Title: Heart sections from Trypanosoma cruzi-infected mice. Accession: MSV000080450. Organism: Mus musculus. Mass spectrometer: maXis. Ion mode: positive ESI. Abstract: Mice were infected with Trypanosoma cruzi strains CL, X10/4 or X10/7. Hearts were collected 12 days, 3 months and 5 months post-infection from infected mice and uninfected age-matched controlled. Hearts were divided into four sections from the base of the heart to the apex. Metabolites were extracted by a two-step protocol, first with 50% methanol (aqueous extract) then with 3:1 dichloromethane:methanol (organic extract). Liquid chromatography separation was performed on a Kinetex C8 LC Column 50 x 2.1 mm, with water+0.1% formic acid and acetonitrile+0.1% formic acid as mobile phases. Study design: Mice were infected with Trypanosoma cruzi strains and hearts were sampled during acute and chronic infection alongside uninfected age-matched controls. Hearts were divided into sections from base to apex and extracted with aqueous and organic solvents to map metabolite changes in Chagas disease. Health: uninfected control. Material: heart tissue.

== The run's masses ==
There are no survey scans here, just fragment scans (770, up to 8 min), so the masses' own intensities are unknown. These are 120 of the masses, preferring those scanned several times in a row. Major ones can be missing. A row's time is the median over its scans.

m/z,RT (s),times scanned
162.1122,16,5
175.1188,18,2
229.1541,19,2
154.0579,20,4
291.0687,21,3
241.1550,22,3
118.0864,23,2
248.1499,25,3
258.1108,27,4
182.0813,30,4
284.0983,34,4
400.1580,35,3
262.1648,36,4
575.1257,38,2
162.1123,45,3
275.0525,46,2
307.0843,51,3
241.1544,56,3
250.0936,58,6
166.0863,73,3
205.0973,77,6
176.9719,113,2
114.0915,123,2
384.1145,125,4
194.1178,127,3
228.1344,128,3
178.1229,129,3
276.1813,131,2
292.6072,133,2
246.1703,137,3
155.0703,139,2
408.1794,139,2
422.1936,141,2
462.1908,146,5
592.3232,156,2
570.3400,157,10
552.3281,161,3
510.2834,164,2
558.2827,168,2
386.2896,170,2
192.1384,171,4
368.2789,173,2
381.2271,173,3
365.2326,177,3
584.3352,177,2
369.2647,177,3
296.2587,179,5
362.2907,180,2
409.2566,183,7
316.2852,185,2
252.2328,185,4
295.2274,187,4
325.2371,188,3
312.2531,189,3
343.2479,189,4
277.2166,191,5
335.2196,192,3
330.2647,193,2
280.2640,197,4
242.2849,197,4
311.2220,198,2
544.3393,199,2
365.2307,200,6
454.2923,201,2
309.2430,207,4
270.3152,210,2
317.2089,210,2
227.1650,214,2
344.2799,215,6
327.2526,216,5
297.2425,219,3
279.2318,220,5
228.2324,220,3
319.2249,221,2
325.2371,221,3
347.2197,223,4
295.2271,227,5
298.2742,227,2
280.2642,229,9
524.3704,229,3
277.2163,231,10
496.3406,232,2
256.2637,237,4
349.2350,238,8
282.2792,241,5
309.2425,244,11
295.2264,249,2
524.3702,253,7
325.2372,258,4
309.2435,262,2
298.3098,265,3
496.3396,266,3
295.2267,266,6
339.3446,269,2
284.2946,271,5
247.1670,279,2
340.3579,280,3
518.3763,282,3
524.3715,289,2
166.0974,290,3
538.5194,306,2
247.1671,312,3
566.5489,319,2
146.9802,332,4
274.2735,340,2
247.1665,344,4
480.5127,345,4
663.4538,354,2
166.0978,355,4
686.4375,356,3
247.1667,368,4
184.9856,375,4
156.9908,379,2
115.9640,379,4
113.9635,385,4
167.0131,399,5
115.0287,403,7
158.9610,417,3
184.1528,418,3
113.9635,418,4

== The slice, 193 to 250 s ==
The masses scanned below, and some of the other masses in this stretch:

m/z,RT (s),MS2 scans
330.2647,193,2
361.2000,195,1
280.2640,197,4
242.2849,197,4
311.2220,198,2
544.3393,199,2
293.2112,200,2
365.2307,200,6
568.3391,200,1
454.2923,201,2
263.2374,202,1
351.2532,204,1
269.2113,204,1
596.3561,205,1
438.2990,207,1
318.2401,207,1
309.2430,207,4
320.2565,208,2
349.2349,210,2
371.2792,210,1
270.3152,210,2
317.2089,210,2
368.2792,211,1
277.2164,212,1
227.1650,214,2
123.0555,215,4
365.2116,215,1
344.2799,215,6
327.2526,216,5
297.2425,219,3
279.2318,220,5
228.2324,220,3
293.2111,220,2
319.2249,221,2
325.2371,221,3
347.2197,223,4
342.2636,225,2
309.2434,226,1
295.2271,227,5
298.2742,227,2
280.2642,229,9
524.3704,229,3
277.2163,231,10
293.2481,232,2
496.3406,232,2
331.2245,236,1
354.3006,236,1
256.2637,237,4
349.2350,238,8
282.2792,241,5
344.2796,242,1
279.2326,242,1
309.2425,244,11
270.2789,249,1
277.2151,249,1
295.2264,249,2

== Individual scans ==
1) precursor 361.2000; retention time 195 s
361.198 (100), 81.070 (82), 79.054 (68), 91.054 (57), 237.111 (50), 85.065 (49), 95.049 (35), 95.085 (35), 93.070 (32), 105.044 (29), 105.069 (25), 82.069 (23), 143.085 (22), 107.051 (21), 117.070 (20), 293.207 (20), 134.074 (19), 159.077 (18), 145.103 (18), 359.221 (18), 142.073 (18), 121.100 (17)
Ion C21H29O5+, likely [M+H]+ of C21H28O5; structure open.
Annotated peaks:
- 361.198 = C21H29O5+ precursor
- 237.111 = C13H17O4+ (loss of C8H12O)
- 143.085 = C11H11+
- 121.100 = C9H13+
- 117.070 = C9H9+
- 105.069 = C8H9+
- 95.085 = C7H11+
- 95.049 = C6H7O+
- 93.070 = C7H9+
- 91.054 = C7H7+
- 85.065 = C5H9O+
- 81.070 = C6H9+
- 79.054 = C6H7+

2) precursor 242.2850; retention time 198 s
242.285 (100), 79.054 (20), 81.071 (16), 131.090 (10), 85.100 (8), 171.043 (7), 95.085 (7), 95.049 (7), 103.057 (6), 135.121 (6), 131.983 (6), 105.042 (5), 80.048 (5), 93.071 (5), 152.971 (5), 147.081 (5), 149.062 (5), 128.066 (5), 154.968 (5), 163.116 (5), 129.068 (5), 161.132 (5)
Tentative composition C16H36N+.

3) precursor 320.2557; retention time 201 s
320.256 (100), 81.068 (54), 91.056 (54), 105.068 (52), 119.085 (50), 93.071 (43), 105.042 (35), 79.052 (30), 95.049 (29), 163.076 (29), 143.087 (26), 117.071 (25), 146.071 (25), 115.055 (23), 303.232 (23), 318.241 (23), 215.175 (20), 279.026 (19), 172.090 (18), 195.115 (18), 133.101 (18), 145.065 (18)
Fragments with one fitting formula: 115.055 C9H7+, 93.071 C7H9+. Formula: undetermined. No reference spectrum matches.

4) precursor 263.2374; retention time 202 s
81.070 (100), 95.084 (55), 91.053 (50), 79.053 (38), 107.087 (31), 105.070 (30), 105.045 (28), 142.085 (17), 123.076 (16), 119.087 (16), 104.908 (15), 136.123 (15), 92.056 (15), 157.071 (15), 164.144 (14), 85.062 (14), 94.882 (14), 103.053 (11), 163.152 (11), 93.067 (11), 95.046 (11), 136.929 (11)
Ion formula C18H31O+; adduct and structure open. Much of the strong signal is not assigned to this ion.

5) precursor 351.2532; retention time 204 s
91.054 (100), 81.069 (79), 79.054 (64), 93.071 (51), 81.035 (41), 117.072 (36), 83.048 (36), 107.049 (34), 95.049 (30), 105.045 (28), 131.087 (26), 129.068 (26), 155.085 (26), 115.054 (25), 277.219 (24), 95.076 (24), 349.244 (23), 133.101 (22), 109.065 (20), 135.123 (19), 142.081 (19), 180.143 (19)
Ion C21H35O4+, likely [M+H]+ of C21H34O4; structure open.
Candidates for C21H34O4 [M+H]+, with the chance of each:
- 11-deoxy-11-methylene Prostaglandin D2, C=C1CC(O)C(CC=CCCCC(=O)O)C1C=CC(O)CCCCC (0.05)
- Carboprostacyclin, CCCCCC(O)C=CC1C(O)CC2CC(=CCCCC(=O)O)CC21 (0.04)
- CCCCCC(C)C=CC1C2CC(OO2)C1CC=CCCCC(=O)O (0.03)
- something else (0.88)
Annotated peaks:
- 277.219 = C18H29O2+ (loss of C3H6O2)
- 155.085 = C12H11+
- 133.101 = C10H13+
- 131.087 = C10H11+
- 115.054 = C9H7+
- 109.065 = C7H9O+
- 107.049 = C7H7O+
- 95.049 = C6H7O+
- 93.071 = C7H9+
- 91.054 = C7H7+
- 83.048 = C5H7O+
- 81.069 = C6H9+
- 81.035 = C5H5O+
- 79.054 = C6H7+

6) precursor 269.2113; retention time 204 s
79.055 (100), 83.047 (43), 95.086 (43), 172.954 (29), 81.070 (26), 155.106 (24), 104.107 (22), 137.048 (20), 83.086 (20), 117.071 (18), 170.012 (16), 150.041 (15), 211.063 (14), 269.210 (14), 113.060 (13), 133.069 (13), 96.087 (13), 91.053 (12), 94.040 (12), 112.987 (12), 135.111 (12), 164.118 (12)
Tentative composition C16H29O3+. Much of the strong signal is not assigned to this ion.

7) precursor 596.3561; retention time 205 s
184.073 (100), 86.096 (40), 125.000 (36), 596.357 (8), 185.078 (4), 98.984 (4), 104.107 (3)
Likely the lipid PC 20:1;O2 (C28H54NO10P, [M+H]+).
Annotated peaks:
- 596.357 = C28H55NO10P+ precursor
- 184.073 = C5H15NO4P+
- 125.000 = C2H6O4P+
- 98.984 = H4O4P+
- 86.096 = C5H12N+

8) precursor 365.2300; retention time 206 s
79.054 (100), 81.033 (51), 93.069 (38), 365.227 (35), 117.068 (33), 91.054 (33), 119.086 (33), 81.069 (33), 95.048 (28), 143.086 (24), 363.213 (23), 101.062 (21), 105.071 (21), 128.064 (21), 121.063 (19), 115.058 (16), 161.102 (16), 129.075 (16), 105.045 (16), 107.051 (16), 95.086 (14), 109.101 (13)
Ion formula C21H33O5+; adduct and structure open. A better scan would help confirm this.
Annotated peaks:
- 143.086 = C11H11+
- 119.086 = C9H11+
- 109.101 = C8H13+
- 95.086 = C7H11+
- 95.048 = C6H7O+
- 93.069 = C7H9+
- 91.054 = C7H7+
- 81.069 = C6H9+
- 81.033 = C5H5O+
- 79.054 = C6H7+

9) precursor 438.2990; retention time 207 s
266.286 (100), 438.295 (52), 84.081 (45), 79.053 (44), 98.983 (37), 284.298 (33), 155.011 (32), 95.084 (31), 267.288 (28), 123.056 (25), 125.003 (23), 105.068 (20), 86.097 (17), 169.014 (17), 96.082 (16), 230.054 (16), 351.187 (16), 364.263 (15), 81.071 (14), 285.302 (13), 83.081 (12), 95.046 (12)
Tentatively the lipid LPE O-16:1 (C21H44NO6P, [M+H]+).
Annotated peaks:
- 438.295 = C21H45NO6P+ precursor
- 364.263 = C18H39NO4P+ (loss of C3H6O2)
- 266.286 = C18H36N+ (loss of C3H9O6P)
- 155.011 = C3H8O5P+
- 98.983 = H4O4P+
- 86.097 = C5H12N+
- 84.081 = C5H10N+
- 81.071 = C6H9+
- 79.053 = C6H7+

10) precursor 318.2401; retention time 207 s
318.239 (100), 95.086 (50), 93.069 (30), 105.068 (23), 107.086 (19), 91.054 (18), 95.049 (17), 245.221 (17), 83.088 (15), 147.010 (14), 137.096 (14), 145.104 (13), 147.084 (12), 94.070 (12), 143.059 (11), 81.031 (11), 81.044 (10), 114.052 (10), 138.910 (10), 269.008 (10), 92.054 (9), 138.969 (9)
Fragments with one fitting formula: 107.086 C8H11+, 95.086 C7H11+. Formula: undetermined. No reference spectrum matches.

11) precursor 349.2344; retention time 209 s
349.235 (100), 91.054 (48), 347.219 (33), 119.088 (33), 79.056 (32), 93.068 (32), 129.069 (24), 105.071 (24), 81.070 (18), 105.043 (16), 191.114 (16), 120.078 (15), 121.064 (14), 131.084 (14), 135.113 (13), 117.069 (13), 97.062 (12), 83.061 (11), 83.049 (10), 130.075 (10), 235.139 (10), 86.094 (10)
Ion formula C21H33O4+; adduct and structure open. A better scan would help confirm this.

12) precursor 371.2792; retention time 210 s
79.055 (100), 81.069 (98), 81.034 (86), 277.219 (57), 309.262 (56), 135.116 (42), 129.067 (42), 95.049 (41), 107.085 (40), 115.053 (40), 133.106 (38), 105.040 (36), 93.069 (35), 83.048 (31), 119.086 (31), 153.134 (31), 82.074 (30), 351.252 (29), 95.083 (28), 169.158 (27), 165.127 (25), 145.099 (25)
Tentative composition C21H39O5+.
Annotated peaks:
- 169.158 = C11H21O+
- 165.127 = C11H17O+
- 135.116 = C10H15+
- 119.086 = C9H11+
- 115.053 = C9H7+
- 107.085 = C8H11+
- 95.049 = C6H7O+
- 93.069 = C7H9+
- 83.048 = C5H7O+
- 81.069 = C6H9+
- 81.034 = C5H5O+
- 79.055 = C6H7+

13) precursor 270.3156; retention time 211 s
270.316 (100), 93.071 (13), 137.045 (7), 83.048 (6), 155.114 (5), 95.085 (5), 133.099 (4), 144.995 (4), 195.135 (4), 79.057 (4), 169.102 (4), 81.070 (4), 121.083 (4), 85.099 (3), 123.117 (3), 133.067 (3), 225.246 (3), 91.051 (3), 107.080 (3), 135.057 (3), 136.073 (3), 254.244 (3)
Tentative composition C18H40N+.

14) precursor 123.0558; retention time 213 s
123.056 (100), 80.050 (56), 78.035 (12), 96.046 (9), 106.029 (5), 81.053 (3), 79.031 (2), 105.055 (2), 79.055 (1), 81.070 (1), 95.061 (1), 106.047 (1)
Likely Nicotinamide, NC(=O)c1cccnc1 (C6H6N2O, [M+H]+). Class: Pyridines and derivatives.
Candidates for C6H6N2O [M+H]+, with the chance of each:
- Nicotinamide, NC(=O)c1cccnc1 (0.89)
- something else (0.11)
Annotated peaks:
- 123.056 = C6H7N2O+ precursor
- 106.029 = C6H4NO+ (loss of NH3)
- 96.046 = C5H6NO+ (loss of HCN)
- 80.050 = C5H6N+ (loss of HNCO)
- 78.035 = C5H4N+ (loss of CH3NO)

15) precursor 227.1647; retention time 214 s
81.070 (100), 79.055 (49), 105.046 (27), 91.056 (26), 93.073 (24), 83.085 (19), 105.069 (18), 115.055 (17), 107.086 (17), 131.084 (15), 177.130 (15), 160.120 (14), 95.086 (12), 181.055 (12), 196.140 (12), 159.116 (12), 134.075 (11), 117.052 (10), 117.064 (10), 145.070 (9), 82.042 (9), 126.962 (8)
Tentative composition C13H23O3+.
Annotated peaks:
- 115.055 = C9H7+
- 107.086 = C8H11+ (loss of C5H12O3)
- 105.069 = C8H9+
- 95.086 = C7H11+ (loss of C6H12O3)
- 83.085 = C6H11+ (loss of C7H12O3)
- 81.070 = C6H9+ (loss of C7H14O3)
- 79.055 = C6H7+ (loss of C7H16O3)

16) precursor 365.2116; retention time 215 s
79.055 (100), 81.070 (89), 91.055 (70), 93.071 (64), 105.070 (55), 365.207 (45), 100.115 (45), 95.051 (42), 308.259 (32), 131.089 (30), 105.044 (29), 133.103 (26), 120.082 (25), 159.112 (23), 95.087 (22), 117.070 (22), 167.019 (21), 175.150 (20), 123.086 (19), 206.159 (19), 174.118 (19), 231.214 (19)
Fragments with one fitting formula: 120.082 C8H10N+, 117.070 C9H9+, 105.070 C8H9+, 95.087 C7H11+, 93.071 C7H9+, 91.055 C7H7+, 81.070 C6H9+, 79.055 C6H7+. Formula: undetermined. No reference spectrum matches.

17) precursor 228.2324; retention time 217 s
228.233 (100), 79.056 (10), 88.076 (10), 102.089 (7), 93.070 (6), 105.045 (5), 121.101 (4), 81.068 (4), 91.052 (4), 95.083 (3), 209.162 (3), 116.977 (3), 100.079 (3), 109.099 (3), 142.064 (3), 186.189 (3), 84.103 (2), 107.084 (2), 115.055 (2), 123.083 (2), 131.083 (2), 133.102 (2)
Tentative composition C14H30NO+. A better scan would help confirm this.

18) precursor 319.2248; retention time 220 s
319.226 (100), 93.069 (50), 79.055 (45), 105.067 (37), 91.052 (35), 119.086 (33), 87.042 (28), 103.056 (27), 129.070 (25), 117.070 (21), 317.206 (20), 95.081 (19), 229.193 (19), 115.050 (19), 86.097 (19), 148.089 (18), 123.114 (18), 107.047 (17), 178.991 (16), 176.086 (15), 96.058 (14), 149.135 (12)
Fragments with one fitting formula: 129.070 C10H9+, 119.086 C9H11+, 117.070 C9H9+, 86.097 C5H12N+, 79.055 C6H7+. Formula: undetermined. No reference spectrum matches.

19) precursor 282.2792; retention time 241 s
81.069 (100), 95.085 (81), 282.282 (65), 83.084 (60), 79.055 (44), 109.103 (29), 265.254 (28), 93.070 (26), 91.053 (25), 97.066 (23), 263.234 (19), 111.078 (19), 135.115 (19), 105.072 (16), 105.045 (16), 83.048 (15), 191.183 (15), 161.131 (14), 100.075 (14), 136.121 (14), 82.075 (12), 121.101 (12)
Mass differences fit NH3 to 265.254. Candidate ion formulas, none certain: C18H36NO+, score 0.85. Top candidate: [M+H]+ of C18H35NO. Under C18H36NO+: assigned ions: 265.254 C18H33O+, 121.101 C9H13+, 100.075 C5H10NO+, 97.066 C6H9O+, 95.085 C7H11+, 93.070 C7H9+, 91.053 C7H7+, 83.084 C6H11+, 81.069 C6H9+, 79.055 C6H7+. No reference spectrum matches.

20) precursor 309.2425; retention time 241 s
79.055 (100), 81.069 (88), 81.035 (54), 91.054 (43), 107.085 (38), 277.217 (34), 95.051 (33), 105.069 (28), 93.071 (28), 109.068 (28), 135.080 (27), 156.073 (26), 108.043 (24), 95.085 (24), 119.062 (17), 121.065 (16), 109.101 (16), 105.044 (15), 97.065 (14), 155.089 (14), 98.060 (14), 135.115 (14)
Tentative composition C19H33O3+.
Annotated peaks:
- 277.217 = C18H29O2+ (loss of CH4O)
- 135.080 = C9H11O+ (loss of C10H22O2)
- 121.065 = C8H9O+ (loss of C11H24O2)
- 109.101 = C8H13+
- 107.085 = C8H11+
- 105.069 = C8H9+
- 97.065 = C6H9O+
- 95.085 = C7H11+
- 93.071 = C7H9+
- 91.054 = C7H7+
- 81.069 = C6H9+
- 79.055 = C6H7+

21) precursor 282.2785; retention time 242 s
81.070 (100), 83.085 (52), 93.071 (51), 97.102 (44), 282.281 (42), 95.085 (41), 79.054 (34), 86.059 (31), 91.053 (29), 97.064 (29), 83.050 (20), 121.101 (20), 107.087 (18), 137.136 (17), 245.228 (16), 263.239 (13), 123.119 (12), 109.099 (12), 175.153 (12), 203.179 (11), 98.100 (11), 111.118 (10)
Likely the lipid FA 18:1 amide (C18H35NO, [M+H]+).
Annotated peaks:
- 282.281 = C18H36NO+ precursor
- 121.101 = C9H13+
- 111.118 = C8H15+ (loss of C10H21NO)
- 107.087 = C8H11+
- 97.102 = C7H13+ (loss of C11H23NO)
- 97.064 = C6H9O+ (loss of C12H27N)
- 95.085 = C7H11+ (loss of C11H25NO)
- 93.071 = C7H9+
- 91.053 = C7H7+
- 86.059 = C4H8NO+ (loss of C14H28)
- 83.085 = C6H11+ (loss of C12H25NO)
- 83.050 = C5H7O+ (loss of C13H29N)
- 81.070 = C6H9+
- 79.054 = C6H7+

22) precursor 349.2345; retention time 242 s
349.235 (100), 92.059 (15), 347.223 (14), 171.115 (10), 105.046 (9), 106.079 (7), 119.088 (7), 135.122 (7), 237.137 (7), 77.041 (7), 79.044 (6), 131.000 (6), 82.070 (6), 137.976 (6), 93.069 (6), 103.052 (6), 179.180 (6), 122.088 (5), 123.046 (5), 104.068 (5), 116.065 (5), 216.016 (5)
Ion formula C21H33O4+; adduct and structure open. A better scan would help confirm this.

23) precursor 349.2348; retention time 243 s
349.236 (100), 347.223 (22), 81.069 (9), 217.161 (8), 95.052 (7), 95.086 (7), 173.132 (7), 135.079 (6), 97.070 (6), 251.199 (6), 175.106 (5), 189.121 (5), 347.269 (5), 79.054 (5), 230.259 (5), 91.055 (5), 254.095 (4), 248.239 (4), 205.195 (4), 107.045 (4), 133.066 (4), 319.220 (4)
Ion formula C21H33O4+; adduct and structure open. A better scan would help confirm this.

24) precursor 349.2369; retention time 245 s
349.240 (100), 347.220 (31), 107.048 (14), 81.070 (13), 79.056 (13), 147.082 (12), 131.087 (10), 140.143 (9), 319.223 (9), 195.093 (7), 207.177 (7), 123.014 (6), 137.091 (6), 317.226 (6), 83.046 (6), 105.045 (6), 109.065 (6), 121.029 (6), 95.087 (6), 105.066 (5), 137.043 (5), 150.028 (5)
Ion C21H33O4+, likely [M+H]+ of C21H32O4; structure open.

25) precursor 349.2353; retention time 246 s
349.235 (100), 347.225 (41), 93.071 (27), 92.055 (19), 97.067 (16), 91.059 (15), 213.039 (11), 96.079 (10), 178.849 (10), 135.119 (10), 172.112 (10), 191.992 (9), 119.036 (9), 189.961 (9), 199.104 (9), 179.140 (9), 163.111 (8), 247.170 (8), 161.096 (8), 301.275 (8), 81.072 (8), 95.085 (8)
Ion formula C21H33O4+; adduct and structure open. A better scan would help confirm this.

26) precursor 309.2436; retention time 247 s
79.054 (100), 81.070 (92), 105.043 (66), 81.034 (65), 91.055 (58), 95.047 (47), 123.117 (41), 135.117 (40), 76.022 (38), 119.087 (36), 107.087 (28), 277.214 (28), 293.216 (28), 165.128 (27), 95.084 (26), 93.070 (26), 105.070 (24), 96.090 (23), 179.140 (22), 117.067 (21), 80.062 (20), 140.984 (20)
Tentative composition C19H33O3+. A better scan would help confirm this.
Annotated peaks:
- 277.214 = C18H29O2+ (loss of CH4O)
- 165.128 = C11H17O+ (loss of C8H16O2)
- 135.117 = C10H15+ (loss of C9H18O3)
- 123.117 = C9H15+ (loss of C10H18O3)
- 119.087 = C9H11+ (loss of C10H22O3)
- 107.087 = C8H11+
- 105.070 = C8H9+
- 93.070 = C7H9+
- 91.055 = C7H7+
- 81.070 = C6H9+
- 81.034 = C5H5O+
- 79.054 = C6H7+

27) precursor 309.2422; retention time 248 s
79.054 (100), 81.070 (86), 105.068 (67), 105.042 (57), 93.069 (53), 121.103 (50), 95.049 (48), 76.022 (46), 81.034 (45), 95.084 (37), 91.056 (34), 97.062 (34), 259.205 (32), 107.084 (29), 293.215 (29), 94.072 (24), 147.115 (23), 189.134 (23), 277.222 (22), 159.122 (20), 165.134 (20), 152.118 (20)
Ion formula C19H33O3+; adduct and structure open. Much of the strong signal is not assigned to this ion.

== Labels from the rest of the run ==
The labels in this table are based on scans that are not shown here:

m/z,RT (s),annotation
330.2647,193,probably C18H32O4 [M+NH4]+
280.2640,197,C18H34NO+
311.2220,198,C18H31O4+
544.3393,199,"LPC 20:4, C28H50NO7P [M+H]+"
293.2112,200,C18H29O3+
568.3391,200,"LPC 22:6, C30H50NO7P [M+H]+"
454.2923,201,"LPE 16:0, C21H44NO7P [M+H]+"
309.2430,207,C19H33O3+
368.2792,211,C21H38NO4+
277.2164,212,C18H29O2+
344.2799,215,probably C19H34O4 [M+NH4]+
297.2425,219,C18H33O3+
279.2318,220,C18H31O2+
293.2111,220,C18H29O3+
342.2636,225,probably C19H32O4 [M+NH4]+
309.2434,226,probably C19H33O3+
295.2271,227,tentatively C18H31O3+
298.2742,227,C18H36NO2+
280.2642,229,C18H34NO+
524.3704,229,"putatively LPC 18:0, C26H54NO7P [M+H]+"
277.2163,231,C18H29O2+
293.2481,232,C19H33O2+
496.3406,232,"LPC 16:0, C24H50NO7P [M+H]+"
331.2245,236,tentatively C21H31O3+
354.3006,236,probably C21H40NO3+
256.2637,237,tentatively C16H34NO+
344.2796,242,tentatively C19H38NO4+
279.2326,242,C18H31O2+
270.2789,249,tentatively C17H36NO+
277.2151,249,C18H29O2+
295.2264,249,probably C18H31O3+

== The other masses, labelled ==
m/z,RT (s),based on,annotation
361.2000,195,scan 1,probably C21H28O5 [M+H]+
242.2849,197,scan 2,tentatively C16H36N+
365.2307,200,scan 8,probably C21H33O5+
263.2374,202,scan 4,probably C18H31O+ (the spectrum may be mixed)
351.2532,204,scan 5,probably C21H34O4 [M+H]+
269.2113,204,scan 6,tentatively C16H29O3+ (the spectrum may be mixed)
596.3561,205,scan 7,"likely PC 20:1;O2, C28H54NO10P [M+H]+"
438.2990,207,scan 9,"tentatively LPE O-16:1, C21H44NO6P [M+H]+"
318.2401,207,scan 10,not assigned
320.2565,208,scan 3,not assigned
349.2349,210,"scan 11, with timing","probably C21H33O4+, though it may just be [M+Na]+ of the molecule that gives 344.2799 (C19H34O4)"
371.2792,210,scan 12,tentatively C21H39O5+
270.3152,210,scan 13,tentatively C18H40N+
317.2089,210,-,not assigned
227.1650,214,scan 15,tentatively C13H23O3+
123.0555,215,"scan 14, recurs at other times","likely Nicotinamide, C6H6N2O [M+H]+ (perhaps background, or a peak's tail)"
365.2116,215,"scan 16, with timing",probably [M+K]+ of the molecule that gives 344.2799 (C19H34O4)
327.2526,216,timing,probably [M+H]+ of the molecule that gives 344.2799 (C19H34O4)
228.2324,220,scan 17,tentatively C14H30NO+
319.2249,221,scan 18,not assigned
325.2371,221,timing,probably [M+H]+ of the molecule that gives 342.2636 (C19H32O4)
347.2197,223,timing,probably [M+Na]+ of the molecule that gives 342.2636 (C19H32O4)
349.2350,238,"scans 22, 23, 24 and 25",probably C21H32O4 [M+H]+
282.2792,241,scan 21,"likely FA 18:1 amide, C18H35NO [M+H]+, usually a lab contaminant"
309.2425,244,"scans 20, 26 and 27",tentatively C19H33O3+

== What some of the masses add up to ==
- At 215 s, 3 masses probably come from one molecule, C19H34O4: 344.2799 [M+NH4]+, 327.2526 [M+H]+ and 365.2116 [M+K]+.
- At 225 s, 3 masses probably come from one molecule, C19H32O4: 342.2636 [M+NH4]+, 325.2371 [M+H]+ and 347.2197 [M+Na]+.